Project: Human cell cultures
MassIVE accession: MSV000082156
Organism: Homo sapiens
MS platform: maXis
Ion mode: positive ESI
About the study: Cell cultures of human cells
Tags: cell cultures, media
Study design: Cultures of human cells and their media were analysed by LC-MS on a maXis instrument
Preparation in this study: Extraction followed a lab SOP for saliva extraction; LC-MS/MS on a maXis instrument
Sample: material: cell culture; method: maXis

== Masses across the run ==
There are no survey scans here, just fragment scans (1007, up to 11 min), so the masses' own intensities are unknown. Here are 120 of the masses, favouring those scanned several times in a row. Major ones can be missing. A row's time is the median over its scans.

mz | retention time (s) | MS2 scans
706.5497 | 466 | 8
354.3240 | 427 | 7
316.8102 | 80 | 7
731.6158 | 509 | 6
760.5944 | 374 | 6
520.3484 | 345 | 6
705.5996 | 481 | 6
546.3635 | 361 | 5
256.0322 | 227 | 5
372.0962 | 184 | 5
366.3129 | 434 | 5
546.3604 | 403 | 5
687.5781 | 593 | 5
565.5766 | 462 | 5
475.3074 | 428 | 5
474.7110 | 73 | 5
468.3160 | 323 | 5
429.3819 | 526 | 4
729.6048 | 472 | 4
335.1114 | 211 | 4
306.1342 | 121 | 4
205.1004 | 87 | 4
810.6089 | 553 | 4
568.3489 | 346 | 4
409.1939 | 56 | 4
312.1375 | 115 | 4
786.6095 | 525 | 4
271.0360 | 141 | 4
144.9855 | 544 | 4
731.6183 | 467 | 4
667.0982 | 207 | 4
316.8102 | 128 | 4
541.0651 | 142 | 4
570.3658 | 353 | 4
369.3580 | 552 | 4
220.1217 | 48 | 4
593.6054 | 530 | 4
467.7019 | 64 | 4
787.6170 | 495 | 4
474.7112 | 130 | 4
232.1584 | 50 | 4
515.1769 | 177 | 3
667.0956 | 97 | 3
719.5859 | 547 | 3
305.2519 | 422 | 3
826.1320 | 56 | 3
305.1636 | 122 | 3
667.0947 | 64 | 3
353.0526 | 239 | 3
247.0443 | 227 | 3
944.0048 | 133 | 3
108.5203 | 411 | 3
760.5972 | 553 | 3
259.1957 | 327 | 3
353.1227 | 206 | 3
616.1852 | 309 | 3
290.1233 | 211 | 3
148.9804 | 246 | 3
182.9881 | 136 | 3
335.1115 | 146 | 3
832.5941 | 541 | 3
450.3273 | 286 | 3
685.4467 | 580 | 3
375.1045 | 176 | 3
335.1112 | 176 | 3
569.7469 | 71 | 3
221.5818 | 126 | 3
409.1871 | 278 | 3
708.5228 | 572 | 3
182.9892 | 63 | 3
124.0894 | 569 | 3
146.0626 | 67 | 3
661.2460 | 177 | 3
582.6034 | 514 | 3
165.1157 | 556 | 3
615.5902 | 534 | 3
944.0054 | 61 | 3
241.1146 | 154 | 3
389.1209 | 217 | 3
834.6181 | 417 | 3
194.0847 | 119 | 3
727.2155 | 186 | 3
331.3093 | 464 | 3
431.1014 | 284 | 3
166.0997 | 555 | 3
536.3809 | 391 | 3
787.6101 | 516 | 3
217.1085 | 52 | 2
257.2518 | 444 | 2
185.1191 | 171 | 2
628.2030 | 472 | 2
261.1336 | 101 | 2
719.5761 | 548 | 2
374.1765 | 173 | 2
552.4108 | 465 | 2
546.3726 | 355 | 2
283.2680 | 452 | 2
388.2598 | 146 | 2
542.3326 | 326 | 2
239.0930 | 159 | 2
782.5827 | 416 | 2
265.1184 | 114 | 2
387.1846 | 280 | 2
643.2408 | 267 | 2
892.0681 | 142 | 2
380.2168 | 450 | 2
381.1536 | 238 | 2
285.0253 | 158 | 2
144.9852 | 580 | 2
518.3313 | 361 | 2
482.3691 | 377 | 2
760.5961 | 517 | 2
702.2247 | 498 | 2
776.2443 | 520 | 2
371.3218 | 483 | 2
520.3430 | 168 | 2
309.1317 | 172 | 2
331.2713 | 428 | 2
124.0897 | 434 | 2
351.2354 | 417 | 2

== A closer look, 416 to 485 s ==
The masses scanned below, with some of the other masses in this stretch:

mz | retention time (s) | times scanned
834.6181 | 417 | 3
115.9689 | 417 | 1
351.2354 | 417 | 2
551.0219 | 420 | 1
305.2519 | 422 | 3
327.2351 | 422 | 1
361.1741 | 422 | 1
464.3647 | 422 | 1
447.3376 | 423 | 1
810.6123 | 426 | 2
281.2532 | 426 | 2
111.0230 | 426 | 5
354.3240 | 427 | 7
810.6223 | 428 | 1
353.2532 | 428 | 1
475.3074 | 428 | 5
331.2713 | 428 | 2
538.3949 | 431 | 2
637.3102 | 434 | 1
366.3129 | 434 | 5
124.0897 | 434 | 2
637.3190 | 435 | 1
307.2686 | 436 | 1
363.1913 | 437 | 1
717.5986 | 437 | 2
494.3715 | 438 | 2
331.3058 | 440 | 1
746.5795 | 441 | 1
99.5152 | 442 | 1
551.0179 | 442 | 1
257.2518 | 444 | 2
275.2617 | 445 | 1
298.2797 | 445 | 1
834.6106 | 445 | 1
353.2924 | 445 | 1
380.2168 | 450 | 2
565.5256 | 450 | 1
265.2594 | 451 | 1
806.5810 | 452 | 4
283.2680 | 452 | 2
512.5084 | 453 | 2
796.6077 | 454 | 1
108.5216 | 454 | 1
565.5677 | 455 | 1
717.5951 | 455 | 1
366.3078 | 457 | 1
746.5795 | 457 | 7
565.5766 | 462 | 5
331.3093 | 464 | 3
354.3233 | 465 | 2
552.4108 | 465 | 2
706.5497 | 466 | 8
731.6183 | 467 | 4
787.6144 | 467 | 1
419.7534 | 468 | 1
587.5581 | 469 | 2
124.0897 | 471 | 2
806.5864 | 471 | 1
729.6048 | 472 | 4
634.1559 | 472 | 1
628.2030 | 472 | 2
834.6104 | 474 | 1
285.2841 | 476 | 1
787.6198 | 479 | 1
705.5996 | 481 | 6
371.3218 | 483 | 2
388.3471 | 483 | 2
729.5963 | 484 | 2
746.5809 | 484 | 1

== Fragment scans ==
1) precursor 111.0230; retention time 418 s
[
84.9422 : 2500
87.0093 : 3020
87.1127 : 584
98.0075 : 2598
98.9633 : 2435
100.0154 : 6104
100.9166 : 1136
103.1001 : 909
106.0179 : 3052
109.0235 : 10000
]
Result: Formula: undetermined. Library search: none.

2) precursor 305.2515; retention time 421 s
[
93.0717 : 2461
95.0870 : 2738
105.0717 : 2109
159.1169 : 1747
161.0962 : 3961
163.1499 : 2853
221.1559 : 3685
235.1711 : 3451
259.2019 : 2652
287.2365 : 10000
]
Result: Tentatively the lipid FA 20:4 (C20H32O2, [M+H]+).
Annotated peaks:
- m/z 287.2365 C20H31O+ (H2O lost)
- m/z 235.1711 C15H23O2+ (C5H10 lost)
- m/z 221.1559 C14H21O2+ (C6H12 lost)
- m/z 163.1499 C12H19+
- m/z 161.0962 C11H13O+
- m/z 159.1169 C12H15+
- m/z 105.0717 C8H9+
- m/z 95.0870 C7H11+
- m/z 93.0717 C7H9+

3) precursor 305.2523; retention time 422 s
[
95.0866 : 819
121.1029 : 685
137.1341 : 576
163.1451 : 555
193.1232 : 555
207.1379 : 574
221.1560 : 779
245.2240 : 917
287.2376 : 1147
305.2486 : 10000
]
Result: Tentatively the lipid FA 20:4 (C20H32O2, [M+H]+).
Annotated peaks:
- m/z 305.2486 C20H33O2+ (precursor)
- m/z 287.2376 C20H31O+ (H2O lost)
- m/z 221.1560 C14H21O2+ (C6H12 lost)
- m/z 207.1379 C13H19O2+ (C7H14 lost)
- m/z 193.1232 C12H17O2+
- m/z 137.1341 C10H17+
- m/z 121.1029 C9H13+
- m/z 95.0866 C7H11+

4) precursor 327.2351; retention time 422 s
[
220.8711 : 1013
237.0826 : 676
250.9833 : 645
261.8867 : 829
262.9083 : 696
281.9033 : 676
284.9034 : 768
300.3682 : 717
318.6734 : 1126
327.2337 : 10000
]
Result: Appears at about the same time as scan 2, and together they fit one molecule, C20H32O2, as [M+H]+ there and [M+Na]+ here. The ion is then C20H32NaO2+.

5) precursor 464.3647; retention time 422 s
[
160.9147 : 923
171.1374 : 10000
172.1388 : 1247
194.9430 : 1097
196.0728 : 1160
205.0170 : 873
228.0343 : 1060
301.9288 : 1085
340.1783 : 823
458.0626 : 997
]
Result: Tentative composition C24H50NO7+. This scan alone may not settle the call.
Possible structures for C24H46O7 [M+NH4]+ (probability):
- 14% Tetraethylene glycol di(2-ethylhexanoate), CCCCC(CC)C(=O)OCCOCCOCCOCCOC(=O)C(CC)CCCC
- 86% something else
Annotated peaks:
- m/z 171.1374 C10H19O2+

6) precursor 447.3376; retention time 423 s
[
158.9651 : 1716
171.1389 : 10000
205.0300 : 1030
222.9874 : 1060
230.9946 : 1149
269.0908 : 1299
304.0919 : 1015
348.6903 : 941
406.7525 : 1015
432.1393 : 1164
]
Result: [M+H]+ of C24H46O7, probably Tetraethylene glycol di(2-ethylhexanoate), CCCCC(CC)C(=O)OCCOCCOCCOCCOC(=O)C(CC)CCCC.
Possible structures for C24H46O7 [M+H]+ (probability):
- 71% Tetraethylene glycol di(2-ethylhexanoate), CCCCC(CC)C(=O)OCCOCCOCCOCCOC(=O)C(CC)CCCC
- 29% something else
Annotated peaks:
- m/z 171.1389 C10H19O2+ (*CCOC(=O)C(CC)CCCC)

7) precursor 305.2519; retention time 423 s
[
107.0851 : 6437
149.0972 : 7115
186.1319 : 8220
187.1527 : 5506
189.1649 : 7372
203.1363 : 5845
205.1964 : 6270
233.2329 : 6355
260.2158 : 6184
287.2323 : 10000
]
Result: The ion is C20H33O2+. This scan alone may not settle the call.

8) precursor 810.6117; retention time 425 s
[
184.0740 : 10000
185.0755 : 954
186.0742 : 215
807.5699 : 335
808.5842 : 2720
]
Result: C46H85NO8P+; most likely C46H84NO8P as [M+H]+. No structure assigned.
Annotated peaks:
- m/z 184.0740 C5H15NO4P+

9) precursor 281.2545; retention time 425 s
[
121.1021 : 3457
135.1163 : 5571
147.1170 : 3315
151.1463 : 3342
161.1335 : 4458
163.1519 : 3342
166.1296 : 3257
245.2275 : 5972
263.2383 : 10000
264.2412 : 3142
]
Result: Formula: undetermined. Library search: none.

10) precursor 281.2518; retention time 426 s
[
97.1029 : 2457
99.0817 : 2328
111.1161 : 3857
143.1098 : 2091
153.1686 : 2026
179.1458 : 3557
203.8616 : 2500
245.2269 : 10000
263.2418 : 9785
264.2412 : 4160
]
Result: Tentative composition C18H33O2+.

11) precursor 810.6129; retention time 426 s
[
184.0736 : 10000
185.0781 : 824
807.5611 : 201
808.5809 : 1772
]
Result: C46H85NO8P+; most likely C46H84NO8P as [M+H]+. No structure assigned.
Annotated peaks:
- m/z 184.0736 C5H15NO4P+

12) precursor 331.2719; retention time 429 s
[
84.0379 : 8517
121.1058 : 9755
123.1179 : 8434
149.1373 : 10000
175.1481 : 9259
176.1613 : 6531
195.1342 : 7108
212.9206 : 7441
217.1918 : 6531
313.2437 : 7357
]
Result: Low-mass fragments fit 123.1179 C9H15+. Formula: undetermined. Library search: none.

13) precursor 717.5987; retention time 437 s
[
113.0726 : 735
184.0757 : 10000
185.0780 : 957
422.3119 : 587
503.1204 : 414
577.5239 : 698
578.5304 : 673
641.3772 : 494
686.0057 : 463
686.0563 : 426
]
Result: SM 35:1;O2, C40H81N2O6P, [M+H]+; sphingomyelin by its class-specific fragments.
Annotated peaks:
- m/z 578.5304 C33H73NO4P+
- m/z 113.0726 C5H9N2O+

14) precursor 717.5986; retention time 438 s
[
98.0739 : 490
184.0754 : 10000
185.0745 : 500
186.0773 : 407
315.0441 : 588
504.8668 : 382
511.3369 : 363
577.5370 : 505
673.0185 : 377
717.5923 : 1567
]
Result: Level 3: SM 35:1;O2 | C40H81N2O6P | [M+H]+.

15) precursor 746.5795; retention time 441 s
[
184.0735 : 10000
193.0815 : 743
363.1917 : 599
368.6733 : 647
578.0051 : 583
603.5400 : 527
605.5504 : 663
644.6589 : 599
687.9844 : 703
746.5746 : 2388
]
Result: Tentative composition C41H81NO8P+.
Annotated peaks:
- m/z 746.5746 C41H81NO8P+ (precursor)
- m/z 605.5504 C39H73O4+
- m/z 603.5400 C39H71O4+
- m/z 184.0735 C5H15NO4P+

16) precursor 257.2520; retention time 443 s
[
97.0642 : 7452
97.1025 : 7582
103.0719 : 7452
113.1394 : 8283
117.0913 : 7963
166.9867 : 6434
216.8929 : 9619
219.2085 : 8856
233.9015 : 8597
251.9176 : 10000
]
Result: Tentative composition C16H33O2+. This scan alone may not settle the call.

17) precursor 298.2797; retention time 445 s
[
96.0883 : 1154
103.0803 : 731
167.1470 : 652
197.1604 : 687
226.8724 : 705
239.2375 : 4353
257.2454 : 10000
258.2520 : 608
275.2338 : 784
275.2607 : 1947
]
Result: Formula: undetermined. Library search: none.

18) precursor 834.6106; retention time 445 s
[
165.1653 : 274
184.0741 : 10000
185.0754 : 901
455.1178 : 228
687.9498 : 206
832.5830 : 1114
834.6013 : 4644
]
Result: Level 3: PC 40:6 | C48H84NO8P | [M+H]+.
Annotated peaks:
- m/z 834.6013 C48H85NO8P+ (precursor)
- m/z 184.0741 C5H15NO4P+

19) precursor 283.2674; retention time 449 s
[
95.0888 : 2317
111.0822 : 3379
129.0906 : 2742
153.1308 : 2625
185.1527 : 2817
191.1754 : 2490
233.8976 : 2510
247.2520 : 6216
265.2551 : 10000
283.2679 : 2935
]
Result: Tentative composition C18H35O2+.

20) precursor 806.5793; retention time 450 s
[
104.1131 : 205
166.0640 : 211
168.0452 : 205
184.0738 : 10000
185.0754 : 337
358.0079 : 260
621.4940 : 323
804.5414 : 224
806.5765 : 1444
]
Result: Level 3: PC 38:6 | C46H80NO8P | [M+H]+.
Annotated peaks:
- m/z 806.5765 C46H81NO8P+ (precursor)
- m/z 184.0738 C5H15NO4P+

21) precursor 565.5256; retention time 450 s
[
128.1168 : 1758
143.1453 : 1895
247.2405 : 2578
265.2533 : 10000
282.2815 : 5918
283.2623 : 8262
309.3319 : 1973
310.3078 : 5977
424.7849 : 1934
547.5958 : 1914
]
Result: Tentative composition C36H69O4+. Much of the strong signal is not assigned to this ion.

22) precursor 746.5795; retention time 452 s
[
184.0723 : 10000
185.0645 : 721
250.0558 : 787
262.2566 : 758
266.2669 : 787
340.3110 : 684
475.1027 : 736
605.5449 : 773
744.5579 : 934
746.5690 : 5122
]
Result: Tentative composition C41H81NO8P+.
Annotated peaks:
- m/z 746.5690 C41H81NO8P+ (precursor)
- m/z 262.2566 C18H32N+
- m/z 184.0723 C5H15NO4P+

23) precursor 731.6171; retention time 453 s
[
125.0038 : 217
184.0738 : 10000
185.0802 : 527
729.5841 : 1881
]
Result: The ion is C41H84N2O6P+. Class: Sphingolipids.
Annotated peaks:
- m/z 184.0738 C5H15NO4P+

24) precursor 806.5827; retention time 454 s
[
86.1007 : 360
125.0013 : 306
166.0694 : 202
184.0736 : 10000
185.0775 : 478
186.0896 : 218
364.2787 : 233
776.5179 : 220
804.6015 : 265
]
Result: Tentatively the lipid PC 38:6 (C46H80NO8P, [M+H]+). This scan alone may not settle the call.
Annotated peaks:
- m/z 184.0736 C5H15NO4P+

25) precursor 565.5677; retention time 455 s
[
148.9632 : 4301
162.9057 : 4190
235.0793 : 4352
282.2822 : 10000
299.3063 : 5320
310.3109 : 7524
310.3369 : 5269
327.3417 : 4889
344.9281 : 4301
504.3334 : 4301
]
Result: The ion is C36H73N2O2+. This scan alone may not settle the call.

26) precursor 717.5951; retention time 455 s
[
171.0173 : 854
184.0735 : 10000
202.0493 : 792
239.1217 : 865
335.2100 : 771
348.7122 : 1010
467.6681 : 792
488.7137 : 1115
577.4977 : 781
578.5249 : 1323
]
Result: SM 35:1;O2, C40H81N2O6P, [M+H]+; sphingomyelin by its class-specific fragments.
Annotated peaks:
- m/z 578.5249 C33H73NO4P+
- m/z 577.4977 C33H70O5P+
- m/z 184.0735 C5H15NO4P+
- m/z 171.0173 C2H8N2O5P+

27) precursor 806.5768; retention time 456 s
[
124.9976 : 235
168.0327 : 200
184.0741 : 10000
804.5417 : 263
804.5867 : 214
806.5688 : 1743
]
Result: phosphatidylcholine; PC 38:6; C46H80NO8P; [M+H]+.
Annotated peaks:
- m/z 806.5688 C46H81NO8P+ (precursor)
- m/z 184.0741 C5H15NO4P+

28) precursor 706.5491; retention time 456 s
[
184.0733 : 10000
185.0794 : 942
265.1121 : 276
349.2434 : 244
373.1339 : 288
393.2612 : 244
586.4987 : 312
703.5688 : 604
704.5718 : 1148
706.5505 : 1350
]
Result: C38H77NO8P+; most likely C38H76NO8P as [M+H]+. No structure assigned.
Annotated peaks:
- m/z 184.0733 C5H15NO4P+

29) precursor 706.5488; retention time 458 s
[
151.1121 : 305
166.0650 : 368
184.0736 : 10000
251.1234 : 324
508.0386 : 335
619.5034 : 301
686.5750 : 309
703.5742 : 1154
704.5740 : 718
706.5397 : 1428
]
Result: C38H77NO8P+; most likely C38H76NO8P as [M+H]+. No structure assigned.
Annotated peaks:
- m/z 706.5397 C38H77NO8P+ (precursor)
- m/z 184.0736 C5H15NO4P+

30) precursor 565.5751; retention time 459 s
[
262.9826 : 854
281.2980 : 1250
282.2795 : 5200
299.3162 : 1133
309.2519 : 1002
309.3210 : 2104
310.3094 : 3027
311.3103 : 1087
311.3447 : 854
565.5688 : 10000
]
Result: Tentatively N-[2-(hexadecanoylamino)ethyl]octadecanamide, CCCCCCCCCCCCCCCCCC(=O)NCCNC(=O)CCCCCCCCCCCCCCC or a related isomer (C36H72N2O2, [M+H]+). This scan alone may not settle the call.
Annotated peaks:
- m/z 565.5688 C36H73N2O2+ (precursor)
- m/z 311.3447 C20H43N2+
- m/z 310.3094 C20H40NO+
- m/z 282.2795 C18H36NO+
- m/z 281.2980 C18H37N2+

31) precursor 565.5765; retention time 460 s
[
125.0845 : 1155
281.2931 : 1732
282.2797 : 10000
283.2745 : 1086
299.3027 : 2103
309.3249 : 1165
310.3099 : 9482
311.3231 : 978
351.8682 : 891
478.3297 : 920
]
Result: Tentatively N-[2-(hexadecanoylamino)ethyl]octadecanamide, CCCCCCCCCCCCCCCCCC(=O)NCCNC(=O)CCCCCCCCCCCCCCC or a related isomer (C36H72N2O2, [M+H]+). This scan alone may not settle the call.
Annotated peaks:
- m/z 310.3099 C20H40NO+
- m/z 309.3249 C20H41N2+
- m/z 283.2745 C17H35N2O+
- m/z 282.2797 C18H36NO+

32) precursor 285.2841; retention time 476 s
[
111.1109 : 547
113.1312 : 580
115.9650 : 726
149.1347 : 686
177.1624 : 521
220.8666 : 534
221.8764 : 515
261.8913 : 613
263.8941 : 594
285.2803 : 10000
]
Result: Formula: undetermined. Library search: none.

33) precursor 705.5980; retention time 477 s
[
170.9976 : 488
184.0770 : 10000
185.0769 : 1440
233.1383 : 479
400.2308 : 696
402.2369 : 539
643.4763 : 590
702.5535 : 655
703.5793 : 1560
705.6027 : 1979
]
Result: C39H82N2O6P+; most likely C39H81N2O6P as [M+H]+. No structure assigned.
Annotated peaks:
- m/z 184.0770 C12H10NO+

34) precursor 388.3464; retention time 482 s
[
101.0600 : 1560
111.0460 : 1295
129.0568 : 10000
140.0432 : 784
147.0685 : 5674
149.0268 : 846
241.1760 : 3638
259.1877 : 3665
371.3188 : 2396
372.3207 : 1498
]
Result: Tentatively Di(2-ethylhexyl) adipate, CCCCC(CC)COC(=O)CCCCC(=O)OCC(CC)CCCC (C22H42O4, [M+NH4]+). This scan alone may not settle the call.
Possible structures for C22H42O4 [M+NH4]+ (probability):
- 66% Di(2-ethylhexyl) adipate, CCCCC(CC)COC(=O)CCCCC(=O)OCC(CC)CCCC
- 12% Dioctyl adipate, CCCCCCCCOC(=O)CCCCC(=O)OCCCCCCCC
- 3% bis(6-methylheptyl) hexanedioate, CC(C)CCCCCOC(=O)CCCCC(=O)OCCCCCC(C)C
- 3% bis(2,2,4-trimethylpentyl) hexanedioate, CC(C)CC(C)(C)COC(=O)CCCCC(=O)OCC(C)(C)CC(C)C
- 16% something else
Annotated peaks:
- m/z 371.3188 C22H43O4+ (NH3 lost)
- m/z 129.0568 C6H9O3+
- m/z 111.0460 C6H7O2+
- m/z 101.0600 C5H9O2+

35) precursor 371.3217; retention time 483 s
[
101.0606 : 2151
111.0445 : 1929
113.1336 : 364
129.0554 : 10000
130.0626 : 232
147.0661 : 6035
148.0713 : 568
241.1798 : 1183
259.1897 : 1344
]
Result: Appears at about the same time as scan 34, and the two masses fit one molecule, C22H42O4, as [M+NH4]+ there and [M+H]+ here. [M+H]+ of C22H42O4, probably Di(2-ethylhexyl) adipate, CCCCC(CC)COC(=O)CCCCC(=O)OCC(CC)CCCC.
Possible structures for C22H42O4 [M+H]+ (probability):
- 71% Di(2-ethylhexyl) adipate, CCCCC(CC)COC(=O)CCCCC(=O)OCC(CC)CCCC
- 5% bis(2,2,4-trimethylpentyl) hexanedioate, CC(C)CC(C)(C)COC(=O)CCCCC(=O)OCC(C)(C)CC(C)C
- 4% Dioctyl adipate, CCCCCCCCOC(=O)CCCCC(=O)OCCCCCCCC
- 20% something else
Annotated peaks:
- m/z 259.1897 C14H27O4+ (*OC(=O)CCCCC(=O)OCC(CC)CCCC)
- m/z 241.1798 C14H25O3+ (*C(=O)CCCCC(=O)OCC(CC)CCCC)
- m/z 147.0661 C6H11O4+
- m/z 129.0554 C6H9O3+
- m/z 111.0445 C6H7O2+
- m/z 101.0606 C5H9O2+

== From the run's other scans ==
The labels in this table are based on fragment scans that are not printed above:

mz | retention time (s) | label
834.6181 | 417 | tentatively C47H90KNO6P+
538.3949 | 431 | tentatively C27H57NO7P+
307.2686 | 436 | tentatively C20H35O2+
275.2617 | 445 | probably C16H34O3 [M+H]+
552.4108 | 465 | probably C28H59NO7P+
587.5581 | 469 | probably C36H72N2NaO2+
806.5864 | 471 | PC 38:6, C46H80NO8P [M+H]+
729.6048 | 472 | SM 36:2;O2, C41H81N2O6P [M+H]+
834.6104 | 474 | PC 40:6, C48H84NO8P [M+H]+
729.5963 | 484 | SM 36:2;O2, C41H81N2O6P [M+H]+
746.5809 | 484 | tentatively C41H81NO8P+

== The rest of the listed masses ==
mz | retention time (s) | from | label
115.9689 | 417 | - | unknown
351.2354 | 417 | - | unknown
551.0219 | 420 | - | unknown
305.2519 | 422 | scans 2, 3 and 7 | tentatively FA 20:4, C20H32O2 [M+H]+
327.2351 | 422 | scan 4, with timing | probably [M+Na]+ of the molecule that gives 305.2519 (tentatively FA 20:4)
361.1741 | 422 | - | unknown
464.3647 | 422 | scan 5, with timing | probably [M+NH4]+ of the molecule that gives 447.3376 (likely Tetraethylene glycol di(2-ethylhexanoate)), usually a lab contaminant
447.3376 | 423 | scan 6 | likely Tetraethylene glycol di(2-ethylhexanoate), C24H46O7 [M+H]+, usually a lab contaminant
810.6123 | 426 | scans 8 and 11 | probably C46H84NO8P [M+H]+
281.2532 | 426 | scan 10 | tentatively C18H33O2+
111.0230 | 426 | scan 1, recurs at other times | unknown (perhaps background, or a peak's tail)
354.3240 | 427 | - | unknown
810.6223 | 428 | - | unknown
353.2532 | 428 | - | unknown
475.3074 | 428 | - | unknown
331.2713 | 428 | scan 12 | unknown
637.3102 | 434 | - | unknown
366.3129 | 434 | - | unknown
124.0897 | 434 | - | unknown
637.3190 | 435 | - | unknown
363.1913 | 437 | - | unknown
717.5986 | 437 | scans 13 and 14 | SM 35:1;O2, C40H81N2O6P [M+H]+
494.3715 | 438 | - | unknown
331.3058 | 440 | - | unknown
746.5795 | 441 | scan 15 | tentatively C41H81NO8P+
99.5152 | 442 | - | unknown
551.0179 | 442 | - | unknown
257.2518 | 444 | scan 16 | tentatively C16H33O2+
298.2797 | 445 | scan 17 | unknown
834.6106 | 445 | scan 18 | PC 40:6, C48H84NO8P [M+H]+
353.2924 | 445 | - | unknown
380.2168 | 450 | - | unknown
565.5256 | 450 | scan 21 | tentatively C36H69O4+ (the spectrum may be mixed)
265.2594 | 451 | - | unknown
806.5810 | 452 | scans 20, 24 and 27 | PC 38:6, C46H80NO8P [M+H]+
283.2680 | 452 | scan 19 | tentatively C18H35O2+
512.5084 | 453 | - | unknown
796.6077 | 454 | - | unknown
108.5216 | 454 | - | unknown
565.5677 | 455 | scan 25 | probably C36H73N2O2+
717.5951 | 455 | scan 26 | SM 35:1;O2, C40H81N2O6P [M+H]+
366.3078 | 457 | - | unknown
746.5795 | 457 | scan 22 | tentatively C41H81NO8P+
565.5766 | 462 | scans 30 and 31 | tentatively N-[2-(hexadecanoylamino)ethyl]octadecanamide or an isomer, C36H72N2O2 [M+H]+, usually a lab contaminant
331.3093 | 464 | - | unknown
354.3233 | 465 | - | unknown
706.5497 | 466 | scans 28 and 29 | probably C38H76NO8P [M+H]+
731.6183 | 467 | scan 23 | C41H84N2O6P+
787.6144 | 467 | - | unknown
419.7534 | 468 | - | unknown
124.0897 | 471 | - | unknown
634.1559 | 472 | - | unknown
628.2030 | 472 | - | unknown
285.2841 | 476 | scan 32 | unknown
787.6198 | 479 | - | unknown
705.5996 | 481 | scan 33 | probably C39H81N2O6P [M+H]+
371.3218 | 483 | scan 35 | likely Di(2-ethylhexyl) adipate, C22H42O4 [M+H]+, usually a lab contaminant
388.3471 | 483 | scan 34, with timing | probably [M+NH4]+ of the molecule that gives 371.3218 (likely Di(2-ethylhexyl) adipate), usually a lab contaminant

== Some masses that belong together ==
- At 422 s, 2 masses probably come from one molecule, tentatively FA 20:4 (C20H32O2): 305.2519 [M+H]+ and 327.2351 [M+Na]+.
- At 423 s, 2 masses probably come from one molecule, likely Tetraethylene glycol di(2-ethylhexanoate) (C24H46O7), usually a lab contaminant: 447.3376 [M+H]+ and 464.3647 [M+NH4]+.
- At 483 s, 2 masses probably come from one molecule, likely Di(2-ethylhexyl) adipate (C22H42O4), usually a lab contaminant: 371.3218 [M+H]+ and 388.3471 [M+NH4]+.